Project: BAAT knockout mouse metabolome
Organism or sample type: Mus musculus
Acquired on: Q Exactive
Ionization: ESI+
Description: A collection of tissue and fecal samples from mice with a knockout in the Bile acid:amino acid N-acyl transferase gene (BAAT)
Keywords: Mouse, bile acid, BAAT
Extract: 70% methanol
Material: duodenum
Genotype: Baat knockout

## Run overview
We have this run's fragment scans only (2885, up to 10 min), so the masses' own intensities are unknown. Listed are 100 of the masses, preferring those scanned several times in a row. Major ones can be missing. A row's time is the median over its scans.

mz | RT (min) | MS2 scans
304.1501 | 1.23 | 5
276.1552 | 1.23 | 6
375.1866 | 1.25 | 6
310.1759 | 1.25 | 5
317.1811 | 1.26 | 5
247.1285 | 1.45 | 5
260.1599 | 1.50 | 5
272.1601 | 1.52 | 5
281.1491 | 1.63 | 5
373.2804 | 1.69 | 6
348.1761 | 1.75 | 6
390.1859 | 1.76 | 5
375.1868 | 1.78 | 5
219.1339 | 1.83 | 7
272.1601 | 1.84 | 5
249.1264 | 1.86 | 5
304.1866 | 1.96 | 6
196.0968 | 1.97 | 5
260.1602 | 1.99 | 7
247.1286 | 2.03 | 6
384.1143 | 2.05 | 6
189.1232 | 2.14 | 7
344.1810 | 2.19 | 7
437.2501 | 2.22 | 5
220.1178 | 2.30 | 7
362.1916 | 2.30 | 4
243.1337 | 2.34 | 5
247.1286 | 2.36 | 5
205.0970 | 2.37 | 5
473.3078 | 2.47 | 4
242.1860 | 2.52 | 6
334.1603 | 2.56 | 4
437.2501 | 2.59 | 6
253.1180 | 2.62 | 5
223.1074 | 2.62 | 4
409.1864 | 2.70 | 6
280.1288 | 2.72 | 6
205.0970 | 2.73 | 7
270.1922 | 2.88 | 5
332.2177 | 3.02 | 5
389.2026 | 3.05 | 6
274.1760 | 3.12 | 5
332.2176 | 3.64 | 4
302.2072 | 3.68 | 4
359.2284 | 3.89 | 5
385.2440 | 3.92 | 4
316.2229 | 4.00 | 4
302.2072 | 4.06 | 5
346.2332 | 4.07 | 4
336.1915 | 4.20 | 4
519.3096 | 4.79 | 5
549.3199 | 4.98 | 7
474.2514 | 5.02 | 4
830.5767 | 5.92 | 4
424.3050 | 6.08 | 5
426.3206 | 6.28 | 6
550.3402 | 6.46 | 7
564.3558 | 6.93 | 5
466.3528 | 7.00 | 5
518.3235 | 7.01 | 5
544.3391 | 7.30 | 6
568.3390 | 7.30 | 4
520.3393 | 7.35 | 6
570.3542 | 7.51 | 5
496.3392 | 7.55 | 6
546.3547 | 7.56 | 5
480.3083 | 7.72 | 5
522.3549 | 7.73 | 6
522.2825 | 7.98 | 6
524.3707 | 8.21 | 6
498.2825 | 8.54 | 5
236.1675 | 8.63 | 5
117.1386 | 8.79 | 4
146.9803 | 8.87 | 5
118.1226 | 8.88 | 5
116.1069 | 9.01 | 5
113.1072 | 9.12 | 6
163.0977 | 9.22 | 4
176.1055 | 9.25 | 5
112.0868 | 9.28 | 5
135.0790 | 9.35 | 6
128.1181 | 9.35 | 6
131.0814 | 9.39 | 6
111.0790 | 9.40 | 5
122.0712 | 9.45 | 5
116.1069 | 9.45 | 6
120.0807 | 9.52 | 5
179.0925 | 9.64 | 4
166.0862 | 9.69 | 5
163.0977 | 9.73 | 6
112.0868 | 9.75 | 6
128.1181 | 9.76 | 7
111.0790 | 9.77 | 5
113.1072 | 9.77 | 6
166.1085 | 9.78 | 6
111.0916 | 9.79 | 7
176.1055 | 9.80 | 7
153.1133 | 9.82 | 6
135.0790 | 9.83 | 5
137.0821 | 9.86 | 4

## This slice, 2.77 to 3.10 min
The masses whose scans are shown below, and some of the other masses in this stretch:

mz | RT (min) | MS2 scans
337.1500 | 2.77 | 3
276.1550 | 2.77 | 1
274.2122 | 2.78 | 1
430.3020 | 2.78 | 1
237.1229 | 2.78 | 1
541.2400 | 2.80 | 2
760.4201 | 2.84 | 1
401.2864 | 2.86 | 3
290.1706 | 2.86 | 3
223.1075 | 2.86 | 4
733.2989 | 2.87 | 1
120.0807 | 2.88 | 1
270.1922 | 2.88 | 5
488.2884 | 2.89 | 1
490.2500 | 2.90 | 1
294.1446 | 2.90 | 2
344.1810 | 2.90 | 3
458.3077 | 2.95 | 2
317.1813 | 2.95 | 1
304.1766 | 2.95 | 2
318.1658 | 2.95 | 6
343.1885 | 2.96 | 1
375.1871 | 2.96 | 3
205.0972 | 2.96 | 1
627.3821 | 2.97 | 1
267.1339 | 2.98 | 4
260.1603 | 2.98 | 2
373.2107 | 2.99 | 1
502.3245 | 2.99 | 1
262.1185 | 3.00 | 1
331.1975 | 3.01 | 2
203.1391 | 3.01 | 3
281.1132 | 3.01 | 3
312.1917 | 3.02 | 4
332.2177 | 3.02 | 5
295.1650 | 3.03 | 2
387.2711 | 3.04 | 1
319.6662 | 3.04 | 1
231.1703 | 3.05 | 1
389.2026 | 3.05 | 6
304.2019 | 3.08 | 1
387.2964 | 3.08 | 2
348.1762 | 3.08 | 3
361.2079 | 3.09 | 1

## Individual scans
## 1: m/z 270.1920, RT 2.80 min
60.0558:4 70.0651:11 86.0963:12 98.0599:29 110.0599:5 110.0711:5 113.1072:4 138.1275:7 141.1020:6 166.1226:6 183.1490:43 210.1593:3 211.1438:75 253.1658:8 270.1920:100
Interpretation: Likely formula C12H23N5O2 ([M+H]+, ion C12H24N5O2+). (p = 1.00). Likely class: Carboxylic acids and derivatives.
Ranked candidates for C12H23N5O2 [M+H]+:
cyclo(L-Leu-Arg), CC(C)CC1NC(=O)C(CCCNC(=N)N)NC1=O, p=0.44
CCC(C)C1NC(=O)C(CCCNC(=N)N)NC1=O (in silico), p=0.07
something else, p=0.49
Assigned peaks:
270.1920 = C12H24N5O2+ precursor
253.1658 = C12H21N4O2+ (NH3 lost)
211.1438 = C11H19N2O2+ (CH5N3 lost)
210.1593 = C11H20N3O+ (CH4N2O lost)
183.1490 = C10H19N2O+ (C2H5N3O lost)
166.1226 = C10H16NO+ (C2H8N4O lost)
141.1020 = C7H13N2O+ (C5H11N3O lost)
138.1275 = C9H16N+ (C3H8N4O2 lost)
113.1072 = C6H13N2+ (C6H11N3O2 lost)
110.0711 = C5H8N3+ (C7H16N2O2 lost)
110.0599 = C6H8NO+ (C6H16N4O lost)
98.0599 = C5H8NO+ (C7H16N4O lost)
86.0963 = C5H12N+ (C7H12N4O2 lost)
70.0651 = C4H8N+

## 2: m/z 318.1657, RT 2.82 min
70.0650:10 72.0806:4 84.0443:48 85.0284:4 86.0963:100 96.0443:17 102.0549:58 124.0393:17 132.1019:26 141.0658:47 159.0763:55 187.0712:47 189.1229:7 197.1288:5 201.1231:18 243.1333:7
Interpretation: Likely formula C13H23N3O6 ([M+H]+, ion C13H24N3O6+). (p = 0.98). Likely class: Carboxylic acids and derivatives.
Ranked candidates for C13H23N3O6 [M+H]+:
Gly-Glu-Leu, CC(C)CC(NC(=O)C(CCC(=O)O)NC(=O)CN)C(=O)O, p=0.12
Gly-Glu-Ile, CCC(C)C(NC(=O)C(CCC(=O)O)NC(=O)CN)C(=O)O, p=0.08
something else, p=0.80
Assigned peaks:
243.1333 = C11H19N2O4+ (C2H5NO2 lost)
201.1231 = C9H17N2O3+ (C4H7NO3 lost)
197.1288 = C10H17N2O2+ (C3H7NO4 lost)
189.1229 = C8H17N2O3+ (C5H7NO3 lost)
187.0712 = C7H11N2O4+ (C6H13NO2 lost)
159.0763 = C6H11N2O3+ (C7H13NO3 lost)
141.0658 = C6H9N2O2+ (C7H15NO4 lost)
132.1019 = C6H14NO2+ (C7H10N2O4 lost)
124.0393 = C6H6NO2+ (C7H18N2O4 lost)
102.0549 = C4H8NO2+
96.0443 = C5H6NO+
86.0963 = C5H12N+
85.0284 = C4H5O2+
84.0443 = C4H6NO+
72.0806 = C4H10N+
70.0650 = C4H8N+

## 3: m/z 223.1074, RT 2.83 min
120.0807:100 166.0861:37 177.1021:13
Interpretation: Level 2: Glycyl-L-phenylalanine | C11H14N2O3 | [M+H]+ | C(N)C(=O)NC(Cc1ccccc1)C(=O)O. (Organic acids and derivatives > Carboxylic acids and derivatives).
Assigned peaks:
177.1021 = C10H13N2O+ (CH2O2 lost)
166.0861 = C9H12NO2+ (piece *NC(Cc1ccccc1)C(=O)O)
120.0807 = C8H10N+ phenylalanine immonium

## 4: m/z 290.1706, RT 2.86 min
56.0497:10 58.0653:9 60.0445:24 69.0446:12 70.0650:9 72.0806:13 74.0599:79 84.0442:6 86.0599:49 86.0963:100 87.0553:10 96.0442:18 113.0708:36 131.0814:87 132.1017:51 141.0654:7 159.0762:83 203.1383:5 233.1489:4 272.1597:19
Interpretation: Likely formula C12H23N3O5 ([M+H]+, ion C12H24N3O5+). (p = 1.00). Likely class: Carboxylic acids and derivatives.
Ranked candidates for C12H23N3O5 [M+H]+:
Gly-Thr-Leu, CC(C)CC(NC(=O)C(NC(=O)CN)C(C)O)C(=O)O, p=0.15
Gly-Thr-Ile, CCC(C)C(NC(=O)C(NC(=O)CN)C(C)O)C(=O)O, p=0.03
something else, p=0.82
Assigned peaks:
272.1597 = C12H22N3O4+ (H2O lost)
233.1489 = C10H21N2O4+ (C2H3NO lost)
203.1383 = C9H19N2O3+ (C3H5NO2 lost)
159.0762 = C6H11N2O3+ (C6H13NO2 lost)
141.0654 = C6H9N2O2+ (C6H15NO3 lost)
132.1017 = C6H14NO2+ (C6H10N2O3 lost)
131.0814 = C5H11N2O2+ (C7H13NO3 lost)
113.0708 = C5H9N2O+ (C7H15NO4 lost)
96.0442 = C5H6NO+ (C7H18N2O4 lost)
87.0553 = C3H7N2O+
86.0963 = C5H12N+
86.0599 = C4H8NO+
84.0442 = C4H6NO+
74.0599 = C3H8NO+
72.0806 = C4H10N+
70.0650 = C4H8N+
69.0446 = C3H5N2+
60.0445 = C2H6NO+
58.0653 = C3H8N+
56.0497 = C3H6N+

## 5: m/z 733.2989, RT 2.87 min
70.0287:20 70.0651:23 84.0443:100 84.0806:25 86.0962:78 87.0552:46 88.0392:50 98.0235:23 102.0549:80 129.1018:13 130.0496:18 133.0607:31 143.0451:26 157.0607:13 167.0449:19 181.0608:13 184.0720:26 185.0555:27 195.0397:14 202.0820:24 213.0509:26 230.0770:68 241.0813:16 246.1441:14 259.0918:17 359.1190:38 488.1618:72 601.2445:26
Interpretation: Likely formula C28H44N8O15 ([M+H]+, ion C28H45N8O15+). (p = 0.93). Likely class: Polypeptides.
Assigned peaks:
601.2445 = C24H37N6O12+ (C4H8N2O3 lost)
259.0918 = C10H15N2O6+
246.1441 = C10H20N3O4+
241.0813 = C10H13N2O5+
230.0770 = C8H12N3O5+
202.0820 = C7H12N3O4+
195.0397 = C8H7N2O4+
185.0555 = C7H9N2O4+
181.0608 = C8H9N2O3+
167.0449 = C7H7N2O3+
157.0607 = C6H9N2O3+
143.0451 = C5H7N2O3+
133.0607 = C4H9N2O3+
130.0496 = C5H8NO3+
129.1018 = C6H13N2O+
102.0549 = C4H8NO2+
98.0235 = C4H4NO2+
88.0392 = C3H6NO2+
87.0552 = C3H7N2O+
86.0962 = C5H12N+
84.0806 = C5H10N+
84.0443 = C4H6NO+
70.0651 = C4H8N+
70.0287 = C3H4NO+

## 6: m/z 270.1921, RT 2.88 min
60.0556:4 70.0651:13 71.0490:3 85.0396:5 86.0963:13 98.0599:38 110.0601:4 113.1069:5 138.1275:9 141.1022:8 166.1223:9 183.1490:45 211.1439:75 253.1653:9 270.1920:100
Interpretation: Likely formula C12H23N5O2 ([M+H]+, ion C12H24N5O2+). (p = 1.00). Likely class: Carboxylic acids and derivatives.
Ranked candidates for C12H23N5O2 [M+H]+:
cyclo(L-Leu-Arg), CC(C)CC1NC(=O)C(CCCNC(=N)N)NC1=O, p=0.44
CCC(C)C1NC(=O)C(CCCNC(=N)N)NC1=O (in silico), p=0.07
something else, p=0.49
Assigned peaks:
270.1920 = C12H24N5O2+ precursor
253.1653 = C12H21N4O2+ (NH3 lost)
211.1439 = C11H19N2O2+ (CH5N3 lost)
183.1490 = C10H19N2O+ (C2H5N3O lost)
166.1223 = C10H16NO+ (C2H8N4O lost)
141.1022 = C7H13N2O+ (C5H11N3O lost)
138.1275 = C9H16N+ (C3H8N4O2 lost)
113.1069 = C6H13N2+ (C6H11N3O2 lost)
110.0601 = C6H8NO+ (C6H16N4O lost)
98.0599 = C5H8NO+ (C7H16N4O lost)
86.0963 = C5H12N+ (C7H12N4O2 lost)
85.0396 = C3H5N2O+ (C9H19N3O lost)
71.0490 = C4H7O+ (C8H17N5O lost)
70.0651 = C4H8N+

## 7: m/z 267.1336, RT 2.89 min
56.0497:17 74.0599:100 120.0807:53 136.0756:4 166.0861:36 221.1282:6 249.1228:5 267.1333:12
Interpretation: Level 2: H-Thr-Phe-OH | C13H18N2O4 | [M+H]+ | OC(C)C(N)C(=O)NC(Cc1ccccc1)C(=O)O No standard was run, so an isomer is possible. Belongs to Organic acids and derivatives / Carboxylic acids and derivatives.
Assigned peaks:
267.1333 = C13H19N2O4+ precursor
249.1228 = C13H17N2O3+ (H2O lost)
221.1282 = C12H17N2O2+ (CH2O2 lost)
166.0861 = C9H12NO2+ (piece *NC(Cc1ccccc1)C(=O)O)
136.0756 = C8H10NO+ (C5H9NO3 lost)
120.0807 = C8H10N+ phenylalanine immonium
74.0599 = C3H8NO+ (C10H11NO3 lost)
56.0497 = C3H6N+

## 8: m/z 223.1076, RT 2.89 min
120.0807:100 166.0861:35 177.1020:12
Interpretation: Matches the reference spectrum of Glycyl-L-phenylalanine. Formula C11H14N2O3, ion [M+H]+, structure NCC(=O)NC(Cc1ccccc1)C(=O)O. Compound class: Organic acids and derivatives > Carboxylic acids and derivatives.
Assigned peaks:
177.1020 = C10H13N2O+ (CH2O2 lost)
166.0861 = C9H12NO2+ (piece *NC(Cc1ccccc1)C(=O)O)
120.0807 = C8H10N+ phenylalanine immonium

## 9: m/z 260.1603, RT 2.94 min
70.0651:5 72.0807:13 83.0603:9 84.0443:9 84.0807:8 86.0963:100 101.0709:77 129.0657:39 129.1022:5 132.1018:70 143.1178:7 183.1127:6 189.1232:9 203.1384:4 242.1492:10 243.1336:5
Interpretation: Likely formula C11H21N3O4 ([M+H]+, ion C11H22N3O4+). (p = 0.98). Likely class: Carboxylic acids and derivatives.
Assigned peaks:
243.1336 = C11H19N2O4+ (NH3 lost)
242.1492 = C11H20N3O3+ (H2O lost)
203.1384 = C9H19N2O3+ (C2H3NO lost)
189.1232 = C8H17N2O3+ (C3H5NO lost)
183.1127 = C9H15N2O2+ (C2H7NO2 lost)
143.1178 = C7H15N2O+ (C4H7NO3 lost)
132.1018 = C6H14NO2+ (C5H8N2O2 lost)
129.1022 = C6H13N2O+ (C5H9NO3 lost)
129.0657 = C5H9N2O2+ (C6H13NO2 lost)
101.0709 = C4H9N2O+ (C7H13NO3 lost)
86.0963 = C5H12N+ (C6H10N2O4 lost)
84.0807 = C5H10N+ (C6H12N2O4 lost)
84.0443 = C4H6NO+ (C7H16N2O3 lost)
83.0603 = C4H7N2+ (C7H15NO4 lost)
72.0807 = C4H10N+ (C7H12N2O4 lost)
70.0651 = C4H8N+ (C7H14N2O4 lost)

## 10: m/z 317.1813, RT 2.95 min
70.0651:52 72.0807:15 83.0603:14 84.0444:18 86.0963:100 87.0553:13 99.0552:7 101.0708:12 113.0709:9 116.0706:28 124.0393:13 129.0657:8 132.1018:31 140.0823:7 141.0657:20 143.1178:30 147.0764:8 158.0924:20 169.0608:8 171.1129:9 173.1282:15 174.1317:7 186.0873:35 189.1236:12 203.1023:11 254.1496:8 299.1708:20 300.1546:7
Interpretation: Likely formula C13H24N4O5 ([M+H]+, ion C13H25N4O5+). (p = 0.96).
Assigned peaks:
300.1546 = C13H22N3O5+ (NH3 lost)
299.1708 = C13H23N4O4+ (H2O lost)
254.1496 = C12H20N3O3+ (CH5NO2 lost)
203.1023 = C8H15N2O4+ (C5H10N2O lost)
189.1236 = C8H17N2O3+ (C5H8N2O2 lost)
186.0873 = C7H12N3O3+ (C6H13NO2 lost)
173.1282 = C8H17N2O2+ (C5H8N2O3 lost)
171.1129 = C8H15N2O2+ (C5H10N2O3 lost)
169.0608 = C7H9N2O3+ (C6H16N2O2 lost)
158.0924 = C6H12N3O2+ (C7H13NO3 lost)
147.0764 = C5H11N2O3+ (C8H14N2O2 lost)
143.1178 = C7H15N2O+ (C6H10N2O4 lost)
141.0657 = C6H9N2O2+ (C7H16N2O3 lost)
140.0823 = C6H10N3O+ (C7H15NO4 lost)
132.1018 = C6H14NO2+ (C7H11N3O3 lost)
129.0657 = C5H9N2O2+ (C8H16N2O3 lost)
124.0393 = C6H6NO2+ (C7H19N3O3 lost)
116.0706 = C5H10NO2+
113.0709 = C5H9N2O+
101.0708 = C4H9N2O+
99.0552 = C4H7N2O+
87.0553 = C3H7N2O+
86.0963 = C5H12N+
84.0444 = C4H6NO+
83.0603 = C4H7N2+
72.0807 = C4H10N+
70.0651 = C4H8N+

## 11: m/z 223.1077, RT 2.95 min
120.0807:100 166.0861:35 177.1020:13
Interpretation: C11H14N2O3, seen as [M+H]+. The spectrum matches Glycyl-L-phenylalanine, NCC(=O)NC(Cc1ccccc1)C(=O)O (MSI level 2). Belongs to Carboxylic acids and derivatives.
Assigned peaks:
177.1020 = C10H13N2O+ (CH2O2 lost)
166.0861 = C9H12NO2+ (piece *NC(Cc1ccccc1)C(=O)O)
120.0807 = C8H10N+ phenylalanine immonium

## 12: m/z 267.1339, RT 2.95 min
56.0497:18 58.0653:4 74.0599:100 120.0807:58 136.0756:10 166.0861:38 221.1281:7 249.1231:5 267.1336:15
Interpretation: C13H18N2O4, seen as [M+H]+. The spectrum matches H-Thr-Phe-OH, CC(O)C(N)C(=O)NC(Cc1ccccc1)C(=O)O (MSI level 2). Class: Carboxylic acids and derivatives.
Assigned peaks:
267.1336 = C13H19N2O4+ precursor
249.1231 = C13H17N2O3+ (H2O lost)
221.1281 = C12H17N2O2+ (CH2O2 lost)
166.0861 = C9H12NO2+ (piece *NC(Cc1ccccc1)C(=O)O)
136.0756 = C8H10NO+ (C5H9NO3 lost)
120.0807 = C8H10N+ phenylalanine immonium
74.0599 = C3H8NO+ (C10H11NO3 lost)
58.0653 = C3H8N+
56.0497 = C3H6N+

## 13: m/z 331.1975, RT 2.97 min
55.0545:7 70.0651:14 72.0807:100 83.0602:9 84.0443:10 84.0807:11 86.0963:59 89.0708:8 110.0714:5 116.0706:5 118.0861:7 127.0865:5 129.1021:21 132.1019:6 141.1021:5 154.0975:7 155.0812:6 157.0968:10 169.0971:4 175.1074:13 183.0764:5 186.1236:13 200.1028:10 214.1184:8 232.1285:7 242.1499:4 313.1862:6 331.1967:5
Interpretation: Likely formula C14H26N4O5 ([M+H]+, ion C14H27N4O5+). (p = 0.90).
Assigned peaks:
331.1967 = C14H27N4O5+ precursor
313.1862 = C14H25N4O4+ (H2O lost)
242.1499 = C11H20N3O3+ (C3H7NO2 lost)
232.1285 = C9H18N3O4+ (C5H9NO lost)
214.1184 = C9H16N3O3+ (C5H11NO2 lost)
200.1028 = C8H14N3O3+ (C6H13NO2 lost)
186.1236 = C8H16N3O2+ (C6H11NO3 lost)
183.0764 = C8H11N2O3+ (C6H16N2O2 lost)
175.1074 = C7H15N2O3+ (C7H12N2O2 lost)
169.0971 = C8H13N2O2+ (C6H14N2O3 lost)
157.0968 = C7H13N2O2+ (C7H14N2O3 lost)
155.0812 = C7H11N2O2+ (C7H16N2O3 lost)
154.0975 = C7H12N3O+ (C7H15NO4 lost)
141.1021 = C7H13N2O+ (C7H14N2O4 lost)
132.1019 = C6H14NO2+ (C8H13N3O3 lost)
129.1021 = C6H13N2O+
127.0865 = C6H11N2O+
118.0861 = C5H12NO2+
116.0706 = C5H10NO2+
110.0714 = C5H8N3+
89.0708 = C3H9N2O+
86.0963 = C5H12N+
84.0807 = C5H10N+
84.0443 = C4H6NO+
83.0602 = C4H7N2+
72.0807 = C4H10N+
70.0651 = C4H8N+
55.0545 = C4H7+

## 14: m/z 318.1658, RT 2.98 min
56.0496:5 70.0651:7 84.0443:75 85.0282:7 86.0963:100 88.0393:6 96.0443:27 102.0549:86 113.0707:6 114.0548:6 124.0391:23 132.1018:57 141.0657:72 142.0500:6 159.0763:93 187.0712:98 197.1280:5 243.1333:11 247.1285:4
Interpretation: Likely formula C13H23N3O6 ([M+H]+, ion C13H24N3O6+). (p = 0.99).
Ranked candidates for C13H23N3O6 [M+H]+:
Glu-Gly-Ile, CCC(C)C(NC(=O)CNC(=O)C(N)CCC(=O)O)C(=O)O, p=0.09
Glu-Gly-Leu, CC(C)CC(NC(=O)CNC(=O)C(N)CCC(=O)O)C(=O)O, p=0.04
Gly-Glu-Ile, CCC(C)C(NC(=O)C(CCC(=O)O)NC(=O)CN)C(=O)O, p=0.04
Gly-Glu-Leu, CC(C)CC(NC(=O)C(CCC(=O)O)NC(=O)CN)C(=O)O, p=0.03
something else, p=0.80
Assigned peaks:
247.1285 = C10H19N2O5+ (C3H5NO lost)
243.1333 = C11H19N2O4+ (C2H5NO2 lost)
197.1280 = C10H17N2O2+ (C3H7NO4 lost)
187.0712 = C7H11N2O4+ (C6H13NO2 lost)
159.0763 = C6H11N2O3+ (C7H13NO3 lost)
142.0500 = C6H8NO3+ (C7H16N2O3 lost)
141.0657 = C6H9N2O2+ (C7H15NO4 lost)
132.1018 = C6H14NO2+ (C7H10N2O4 lost)
124.0391 = C6H6NO2+ (C7H18N2O4 lost)
114.0548 = C5H8NO2+
113.0707 = C5H9N2O+
102.0549 = C4H8NO2+
96.0443 = C5H6NO+
88.0393 = C3H6NO2+
86.0963 = C5H12N+
85.0282 = C4H5O2+
84.0443 = C4H6NO+
70.0651 = C4H8N+
56.0496 = C3H6N+

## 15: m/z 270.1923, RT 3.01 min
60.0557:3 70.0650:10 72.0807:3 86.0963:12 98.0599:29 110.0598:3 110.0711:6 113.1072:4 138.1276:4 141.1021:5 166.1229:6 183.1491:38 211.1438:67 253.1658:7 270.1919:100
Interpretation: Likely formula C12H23N5O2 ([M+H]+, ion C12H24N5O2+). (p = 0.99). Likely class: Carboxylic acids and derivatives.
Ranked candidates for C12H23N5O2 [M+H]+:
cyclo(L-Leu-Arg), CC(C)CC1NC(=O)C(CCCNC(=N)N)NC1=O, p=0.44
CCC(C)C1NC(=O)C(CCCNC(=N)N)NC1=O (in silico), p=0.07
something else, p=0.49
Assigned peaks:
270.1919 = C12H24N5O2+ precursor
253.1658 = C12H21N4O2+ (NH3 lost)
211.1438 = C11H19N2O2+ (CH5N3 lost)
183.1491 = C10H19N2O+ (C2H5N3O lost)
166.1229 = C10H16NO+ (C2H8N4O lost)
141.1021 = C7H13N2O+ (C5H11N3O lost)
138.1276 = C9H16N+ (C3H8N4O2 lost)
113.1072 = C6H13N2+ (C6H11N3O2 lost)
110.0711 = C5H8N3+ (C7H16N2O2 lost)
110.0598 = C6H8NO+ (C6H16N4O lost)
98.0599 = C5H8NO+ (C7H16N4O lost)
86.0963 = C5H12N+ (C7H12N4O2 lost)
72.0807 = C4H10N+ (C8H14N4O2 lost)
70.0650 = C4H8N+

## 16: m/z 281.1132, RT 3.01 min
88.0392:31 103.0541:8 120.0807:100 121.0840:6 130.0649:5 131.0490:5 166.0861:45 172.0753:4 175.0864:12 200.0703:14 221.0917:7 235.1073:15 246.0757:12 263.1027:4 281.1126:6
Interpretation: [M+H]+ of Asp-Phe (C13H16N2O5); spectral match. NC(CC(=O)O)C(O)=NC(Cc1ccccc1)C(=O)O. (Organic acids and derivatives / Carboxylic acids and derivatives).
Assigned peaks:
281.1126 = C13H17N2O5+ precursor
263.1027 = C13H15N2O4+ (H2O lost)
246.0757 = C13H12NO4+ (H2O + NH3 lost)
235.1073 = C12H15N2O3+ (CH2O2 lost)
221.0917 = C11H13N2O3+ (piece *C(N)C(O)=NC(Cc1ccccc1)C(=O)O)
200.0703 = C12H10NO2+
175.0864 = C10H11N2O+ (C3H6O4 lost)
172.0753 = C11H10NO+ (C2H7NO4 lost)
166.0861 = C9H12NO2+ (C4H5NO3 lost)
131.0490 = C9H7O+ (C4H10N2O4 lost)
130.0649 = C9H8N+ (C4H9NO5 lost)
120.0807 = C8H10N+ phenylalanine immonium
103.0541 = C8H7+ (C5H10N2O5 lost)
88.0392 = C3H6NO2+ (C10H11NO3 lost)

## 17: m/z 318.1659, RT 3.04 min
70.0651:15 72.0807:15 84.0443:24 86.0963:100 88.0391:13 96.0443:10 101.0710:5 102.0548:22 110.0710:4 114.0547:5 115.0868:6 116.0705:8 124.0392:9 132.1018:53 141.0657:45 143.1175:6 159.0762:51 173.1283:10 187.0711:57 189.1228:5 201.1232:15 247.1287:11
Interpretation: Likely formula C13H23N3O6 ([M+H]+, ion C13H24N3O6+). (p = 1.00).
Ranked candidates for C13H23N3O6 [M+H]+:
Glu-Gly-Ile, CCC(C)C(NC(=O)CNC(=O)C(N)CCC(=O)O)C(=O)O, p=0.09
Glu-Gly-Leu, CC(C)CC(NC(=O)CNC(=O)C(N)CCC(=O)O)C(=O)O, p=0.04
Gly-Glu-Ile, CCC(C)C(NC(=O)C(CCC(=O)O)NC(=O)CN)C(=O)O, p=0.04
Gly-Glu-Leu, CC(C)CC(NC(=O)C(CCC(=O)O)NC(=O)CN)C(=O)O, p=0.03
something else, p=0.80
Assigned peaks:
247.1287 = C10H19N2O5+ (C3H5NO lost)
201.1232 = C9H17N2O3+ (C4H7NO3 lost)
189.1228 = C8H17N2O3+ (C5H7NO3 lost)
187.0711 = C7H11N2O4+ (C6H13NO2 lost)
173.1283 = C8H17N2O2+ (C5H7NO4 lost)
159.0762 = C6H11N2O3+ (C7H13NO3 lost)
143.1175 = C7H15N2O+ (C6H9NO5 lost)
141.0657 = C6H9N2O2+ (C7H15NO4 lost)
132.1018 = C6H14NO2+ (C7H10N2O4 lost)
124.0392 = C6H6NO2+ (C7H18N2O4 lost)
116.0705 = C5H10NO2+
115.0868 = C5H11N2O+
114.0547 = C5H8NO2+
110.0710 = C5H8N3+
102.0548 = C4H8NO2+
101.0710 = C4H9N2O+
96.0443 = C5H6NO+
88.0391 = C3H6NO2+
86.0963 = C5H12N+
84.0443 = C4H6NO+
72.0807 = C4H10N+
70.0651 = C4H8N+

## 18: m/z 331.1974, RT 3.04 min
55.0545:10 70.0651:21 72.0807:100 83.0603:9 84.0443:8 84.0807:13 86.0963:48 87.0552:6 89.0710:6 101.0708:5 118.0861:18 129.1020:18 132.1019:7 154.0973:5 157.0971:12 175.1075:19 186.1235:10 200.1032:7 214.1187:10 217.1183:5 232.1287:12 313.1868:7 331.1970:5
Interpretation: Likely formula C14H26N4O5 ([M+H]+, ion C14H27N4O5+). (p = 0.99).
Ranked candidates for C14H26N4O5 [M+H]+:
CC(C)C(N)C(=O)NCC(=O)NCC(=O)NC(C(=O)O)C(C)C (in silico), p=0.14
something else, p=0.86
Assigned peaks:
331.1970 = C14H27N4O5+ precursor
313.1868 = C14H25N4O4+ (H2O lost)
232.1287 = C9H18N3O4+ (C5H9NO lost)
217.1183 = C9H17N2O4+ (C5H10N2O lost)
214.1187 = C9H16N3O3+ (C5H11NO2 lost)
200.1032 = C8H14N3O3+ (C6H13NO2 lost)
186.1235 = C8H16N3O2+ (C6H11NO3 lost)
175.1075 = C7H15N2O3+ (C7H12N2O2 lost)
157.0971 = C7H13N2O2+ (C7H14N2O3 lost)
154.0973 = C7H12N3O+ (C7H15NO4 lost)
132.1019 = C6H14NO2+ (C8H13N3O3 lost)
129.1020 = C6H13N2O+
118.0861 = C5H12NO2+
101.0708 = C4H9N2O+
89.0710 = C3H9N2O+
87.0552 = C3H7N2O+
86.0963 = C5H12N+
84.0807 = C5H10N+
84.0443 = C4H6NO+
83.0603 = C4H7N2+
72.0807 = C4H10N+
70.0651 = C4H8N+
55.0545 = C4H7+

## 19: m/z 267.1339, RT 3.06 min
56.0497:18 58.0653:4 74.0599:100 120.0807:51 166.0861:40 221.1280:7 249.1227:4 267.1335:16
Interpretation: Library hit: H-Thr-Phe-OH; C13H18N2O4; [M+H]+; CC(O)C(N)C(=O)NC(Cc1ccccc1)C(=O)O. (Organic acids and derivatives / Carboxylic acids and derivatives).
Assigned peaks:
267.1335 = C13H19N2O4+ precursor
249.1227 = C13H17N2O3+ (H2O lost)
221.1280 = C12H17N2O2+ (CH2O2 lost)
166.0861 = C9H12NO2+ (piece *NC(Cc1ccccc1)C(=O)O)
120.0807 = C8H10N+ phenylalanine immonium
74.0599 = C3H8NO+ (C10H11NO3 lost)
58.0653 = C3H8N+
56.0497 = C3H6N+

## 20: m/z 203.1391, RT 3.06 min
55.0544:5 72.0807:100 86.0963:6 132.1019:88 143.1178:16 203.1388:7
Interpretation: The ion is C9H19N2O3+. (p = 1.00). Likely class: Carboxylic acids and derivatives.
Assigned peaks:
203.1388 = C9H19N2O3+ precursor
143.1178 = C7H15N2O+ (C2H4O2 lost)
132.1019 = C6H14NO2+ (C3H5NO lost)
86.0963 = C5H12N+ (C4H7NO3 lost)
72.0807 = C4H10N+ (C5H9NO3 lost)
55.0544 = C4H7+ (C5H12N2O3 lost)

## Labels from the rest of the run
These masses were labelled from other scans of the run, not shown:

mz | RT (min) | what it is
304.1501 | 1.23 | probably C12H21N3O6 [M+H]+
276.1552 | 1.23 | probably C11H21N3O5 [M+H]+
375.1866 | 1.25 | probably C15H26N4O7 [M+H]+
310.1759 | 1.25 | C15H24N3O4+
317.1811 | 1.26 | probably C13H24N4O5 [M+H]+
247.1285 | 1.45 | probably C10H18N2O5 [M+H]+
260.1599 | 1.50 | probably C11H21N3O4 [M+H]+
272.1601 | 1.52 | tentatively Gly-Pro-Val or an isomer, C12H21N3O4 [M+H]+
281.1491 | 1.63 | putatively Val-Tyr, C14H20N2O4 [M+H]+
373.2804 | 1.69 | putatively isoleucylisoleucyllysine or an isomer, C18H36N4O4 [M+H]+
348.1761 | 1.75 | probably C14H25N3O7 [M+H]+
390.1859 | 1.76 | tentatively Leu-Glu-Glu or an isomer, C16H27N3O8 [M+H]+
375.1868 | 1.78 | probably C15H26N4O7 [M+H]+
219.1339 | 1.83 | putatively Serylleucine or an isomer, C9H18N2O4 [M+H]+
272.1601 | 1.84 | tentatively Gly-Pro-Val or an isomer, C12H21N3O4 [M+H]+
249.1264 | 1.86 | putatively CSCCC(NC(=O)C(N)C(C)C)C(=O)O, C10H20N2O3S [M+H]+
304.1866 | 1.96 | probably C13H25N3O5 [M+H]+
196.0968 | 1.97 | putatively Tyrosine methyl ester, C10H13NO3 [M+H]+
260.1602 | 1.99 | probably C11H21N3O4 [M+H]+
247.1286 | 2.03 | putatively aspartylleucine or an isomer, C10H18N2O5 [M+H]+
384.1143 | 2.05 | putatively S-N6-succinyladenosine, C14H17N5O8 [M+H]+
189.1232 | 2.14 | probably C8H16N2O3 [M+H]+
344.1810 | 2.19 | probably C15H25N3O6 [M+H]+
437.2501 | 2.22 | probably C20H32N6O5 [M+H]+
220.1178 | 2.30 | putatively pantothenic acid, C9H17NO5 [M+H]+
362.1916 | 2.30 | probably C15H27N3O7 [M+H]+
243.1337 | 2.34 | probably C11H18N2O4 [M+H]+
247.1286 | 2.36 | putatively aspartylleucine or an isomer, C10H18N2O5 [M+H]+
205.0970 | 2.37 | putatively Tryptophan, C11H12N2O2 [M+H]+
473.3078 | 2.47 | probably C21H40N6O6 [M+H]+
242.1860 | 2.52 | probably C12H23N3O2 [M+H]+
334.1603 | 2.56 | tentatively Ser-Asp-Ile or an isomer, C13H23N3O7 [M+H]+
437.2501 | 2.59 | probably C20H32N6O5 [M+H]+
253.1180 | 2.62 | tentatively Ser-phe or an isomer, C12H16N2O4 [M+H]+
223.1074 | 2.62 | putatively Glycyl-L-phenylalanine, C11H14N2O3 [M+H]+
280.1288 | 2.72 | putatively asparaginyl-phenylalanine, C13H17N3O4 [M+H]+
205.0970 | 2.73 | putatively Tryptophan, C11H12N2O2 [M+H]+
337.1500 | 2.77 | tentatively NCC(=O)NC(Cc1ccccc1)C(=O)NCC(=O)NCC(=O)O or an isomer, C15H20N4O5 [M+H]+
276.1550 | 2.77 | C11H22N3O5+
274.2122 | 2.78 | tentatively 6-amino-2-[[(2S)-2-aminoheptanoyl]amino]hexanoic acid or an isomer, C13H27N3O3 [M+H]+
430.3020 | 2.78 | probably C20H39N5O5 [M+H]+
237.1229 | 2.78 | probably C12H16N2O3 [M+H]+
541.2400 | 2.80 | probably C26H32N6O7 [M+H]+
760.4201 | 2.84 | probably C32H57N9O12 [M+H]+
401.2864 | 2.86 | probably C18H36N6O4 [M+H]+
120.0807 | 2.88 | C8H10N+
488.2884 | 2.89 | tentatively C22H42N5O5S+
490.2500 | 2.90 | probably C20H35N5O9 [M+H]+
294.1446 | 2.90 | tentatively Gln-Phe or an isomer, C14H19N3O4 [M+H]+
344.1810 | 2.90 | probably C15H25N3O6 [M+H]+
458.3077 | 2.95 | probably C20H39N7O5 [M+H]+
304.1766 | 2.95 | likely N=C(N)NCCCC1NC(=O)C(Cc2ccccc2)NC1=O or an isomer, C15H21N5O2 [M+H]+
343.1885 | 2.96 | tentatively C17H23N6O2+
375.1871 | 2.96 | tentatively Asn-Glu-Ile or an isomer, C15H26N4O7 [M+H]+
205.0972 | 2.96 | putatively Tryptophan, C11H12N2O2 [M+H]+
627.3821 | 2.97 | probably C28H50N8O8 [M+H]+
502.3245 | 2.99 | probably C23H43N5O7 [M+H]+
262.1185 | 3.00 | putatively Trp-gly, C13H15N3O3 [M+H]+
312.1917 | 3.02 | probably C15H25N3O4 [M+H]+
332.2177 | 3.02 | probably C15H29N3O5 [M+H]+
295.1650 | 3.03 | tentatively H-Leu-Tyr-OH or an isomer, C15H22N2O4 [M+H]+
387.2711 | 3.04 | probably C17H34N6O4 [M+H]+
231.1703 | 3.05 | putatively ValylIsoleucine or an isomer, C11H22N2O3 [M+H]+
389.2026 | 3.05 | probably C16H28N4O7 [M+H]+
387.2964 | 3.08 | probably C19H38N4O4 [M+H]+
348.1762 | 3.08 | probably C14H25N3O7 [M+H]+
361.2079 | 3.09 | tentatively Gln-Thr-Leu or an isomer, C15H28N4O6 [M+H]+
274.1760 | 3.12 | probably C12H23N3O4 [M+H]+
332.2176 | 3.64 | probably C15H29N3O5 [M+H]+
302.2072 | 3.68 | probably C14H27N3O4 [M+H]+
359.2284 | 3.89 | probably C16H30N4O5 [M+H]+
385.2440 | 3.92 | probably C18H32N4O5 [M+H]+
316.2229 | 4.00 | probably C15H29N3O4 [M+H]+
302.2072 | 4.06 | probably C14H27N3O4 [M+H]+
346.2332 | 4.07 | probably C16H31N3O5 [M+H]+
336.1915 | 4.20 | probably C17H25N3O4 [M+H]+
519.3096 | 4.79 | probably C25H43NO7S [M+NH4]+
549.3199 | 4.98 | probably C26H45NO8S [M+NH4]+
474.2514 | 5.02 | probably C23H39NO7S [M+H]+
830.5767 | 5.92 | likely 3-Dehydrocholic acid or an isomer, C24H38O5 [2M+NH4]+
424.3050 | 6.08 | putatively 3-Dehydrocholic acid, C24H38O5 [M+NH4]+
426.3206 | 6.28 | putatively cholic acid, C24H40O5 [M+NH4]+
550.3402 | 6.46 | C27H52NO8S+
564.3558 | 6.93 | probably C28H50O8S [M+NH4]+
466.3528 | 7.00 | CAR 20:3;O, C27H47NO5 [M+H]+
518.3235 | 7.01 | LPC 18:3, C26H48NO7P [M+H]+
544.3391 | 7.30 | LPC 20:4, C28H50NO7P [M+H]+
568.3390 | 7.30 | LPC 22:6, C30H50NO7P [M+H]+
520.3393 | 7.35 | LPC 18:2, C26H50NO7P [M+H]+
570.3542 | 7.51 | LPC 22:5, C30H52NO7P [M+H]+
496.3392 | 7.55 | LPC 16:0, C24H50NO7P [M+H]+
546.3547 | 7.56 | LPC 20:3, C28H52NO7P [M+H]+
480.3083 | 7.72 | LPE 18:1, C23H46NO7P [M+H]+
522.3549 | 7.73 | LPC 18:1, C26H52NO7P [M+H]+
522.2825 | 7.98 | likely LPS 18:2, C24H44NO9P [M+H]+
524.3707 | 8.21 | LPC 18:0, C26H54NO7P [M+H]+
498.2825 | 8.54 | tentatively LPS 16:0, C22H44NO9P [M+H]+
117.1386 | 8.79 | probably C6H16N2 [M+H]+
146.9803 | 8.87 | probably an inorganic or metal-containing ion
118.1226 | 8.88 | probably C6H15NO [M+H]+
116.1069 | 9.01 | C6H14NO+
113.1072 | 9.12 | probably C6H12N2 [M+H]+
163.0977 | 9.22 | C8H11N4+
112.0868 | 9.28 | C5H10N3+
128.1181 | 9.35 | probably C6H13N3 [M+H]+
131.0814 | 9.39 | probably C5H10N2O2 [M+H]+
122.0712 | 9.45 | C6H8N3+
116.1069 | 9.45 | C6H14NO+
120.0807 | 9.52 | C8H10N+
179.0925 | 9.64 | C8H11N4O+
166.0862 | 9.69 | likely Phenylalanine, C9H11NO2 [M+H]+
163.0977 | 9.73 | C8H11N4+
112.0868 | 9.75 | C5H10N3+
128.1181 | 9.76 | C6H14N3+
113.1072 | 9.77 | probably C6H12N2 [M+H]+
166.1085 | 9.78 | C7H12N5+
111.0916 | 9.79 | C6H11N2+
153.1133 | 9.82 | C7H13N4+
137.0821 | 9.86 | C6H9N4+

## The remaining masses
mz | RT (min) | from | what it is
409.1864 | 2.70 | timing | probably [2M+H]+ of the molecule that gives 205.0970 (putatively Tryptophan)
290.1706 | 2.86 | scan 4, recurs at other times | probably C12H23N3O5 [M+H]+ (perhaps background, or a peak's tail)
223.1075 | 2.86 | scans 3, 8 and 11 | putatively Glycyl-L-phenylalanine, C11H14N2O3 [M+H]+
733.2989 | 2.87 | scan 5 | probably C28H44N8O15 [M+H]+
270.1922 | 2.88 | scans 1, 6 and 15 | probably C12H23N5O2 [M+H]+
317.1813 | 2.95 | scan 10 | probably C13H24N4O5 [M+H]+
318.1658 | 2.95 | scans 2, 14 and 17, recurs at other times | probably C13H23N3O6 [M+H]+ (perhaps background, or a peak's tail)
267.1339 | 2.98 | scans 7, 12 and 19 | putatively H-Thr-Phe-OH, C13H18N2O4 [M+H]+
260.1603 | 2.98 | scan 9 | probably C11H21N3O4 [M+H]+
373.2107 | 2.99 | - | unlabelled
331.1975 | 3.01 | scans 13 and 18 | probably C14H26N4O5 [M+H]+
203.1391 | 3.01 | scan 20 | C9H19N2O3+
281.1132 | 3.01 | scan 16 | putatively Asp-Phe, C13H16N2O5 [M+H]+
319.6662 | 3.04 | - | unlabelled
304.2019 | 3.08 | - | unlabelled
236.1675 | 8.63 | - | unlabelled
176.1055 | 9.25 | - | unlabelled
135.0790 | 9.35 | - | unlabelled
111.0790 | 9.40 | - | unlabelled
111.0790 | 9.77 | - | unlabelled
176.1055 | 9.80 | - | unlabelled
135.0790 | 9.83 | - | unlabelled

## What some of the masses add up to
- At 2.73 min, 2 masses probably come from one molecule, putatively Tryptophan (C11H12N2O2): 205.0970 [M+H]+ and 409.1864 [2M+H]+.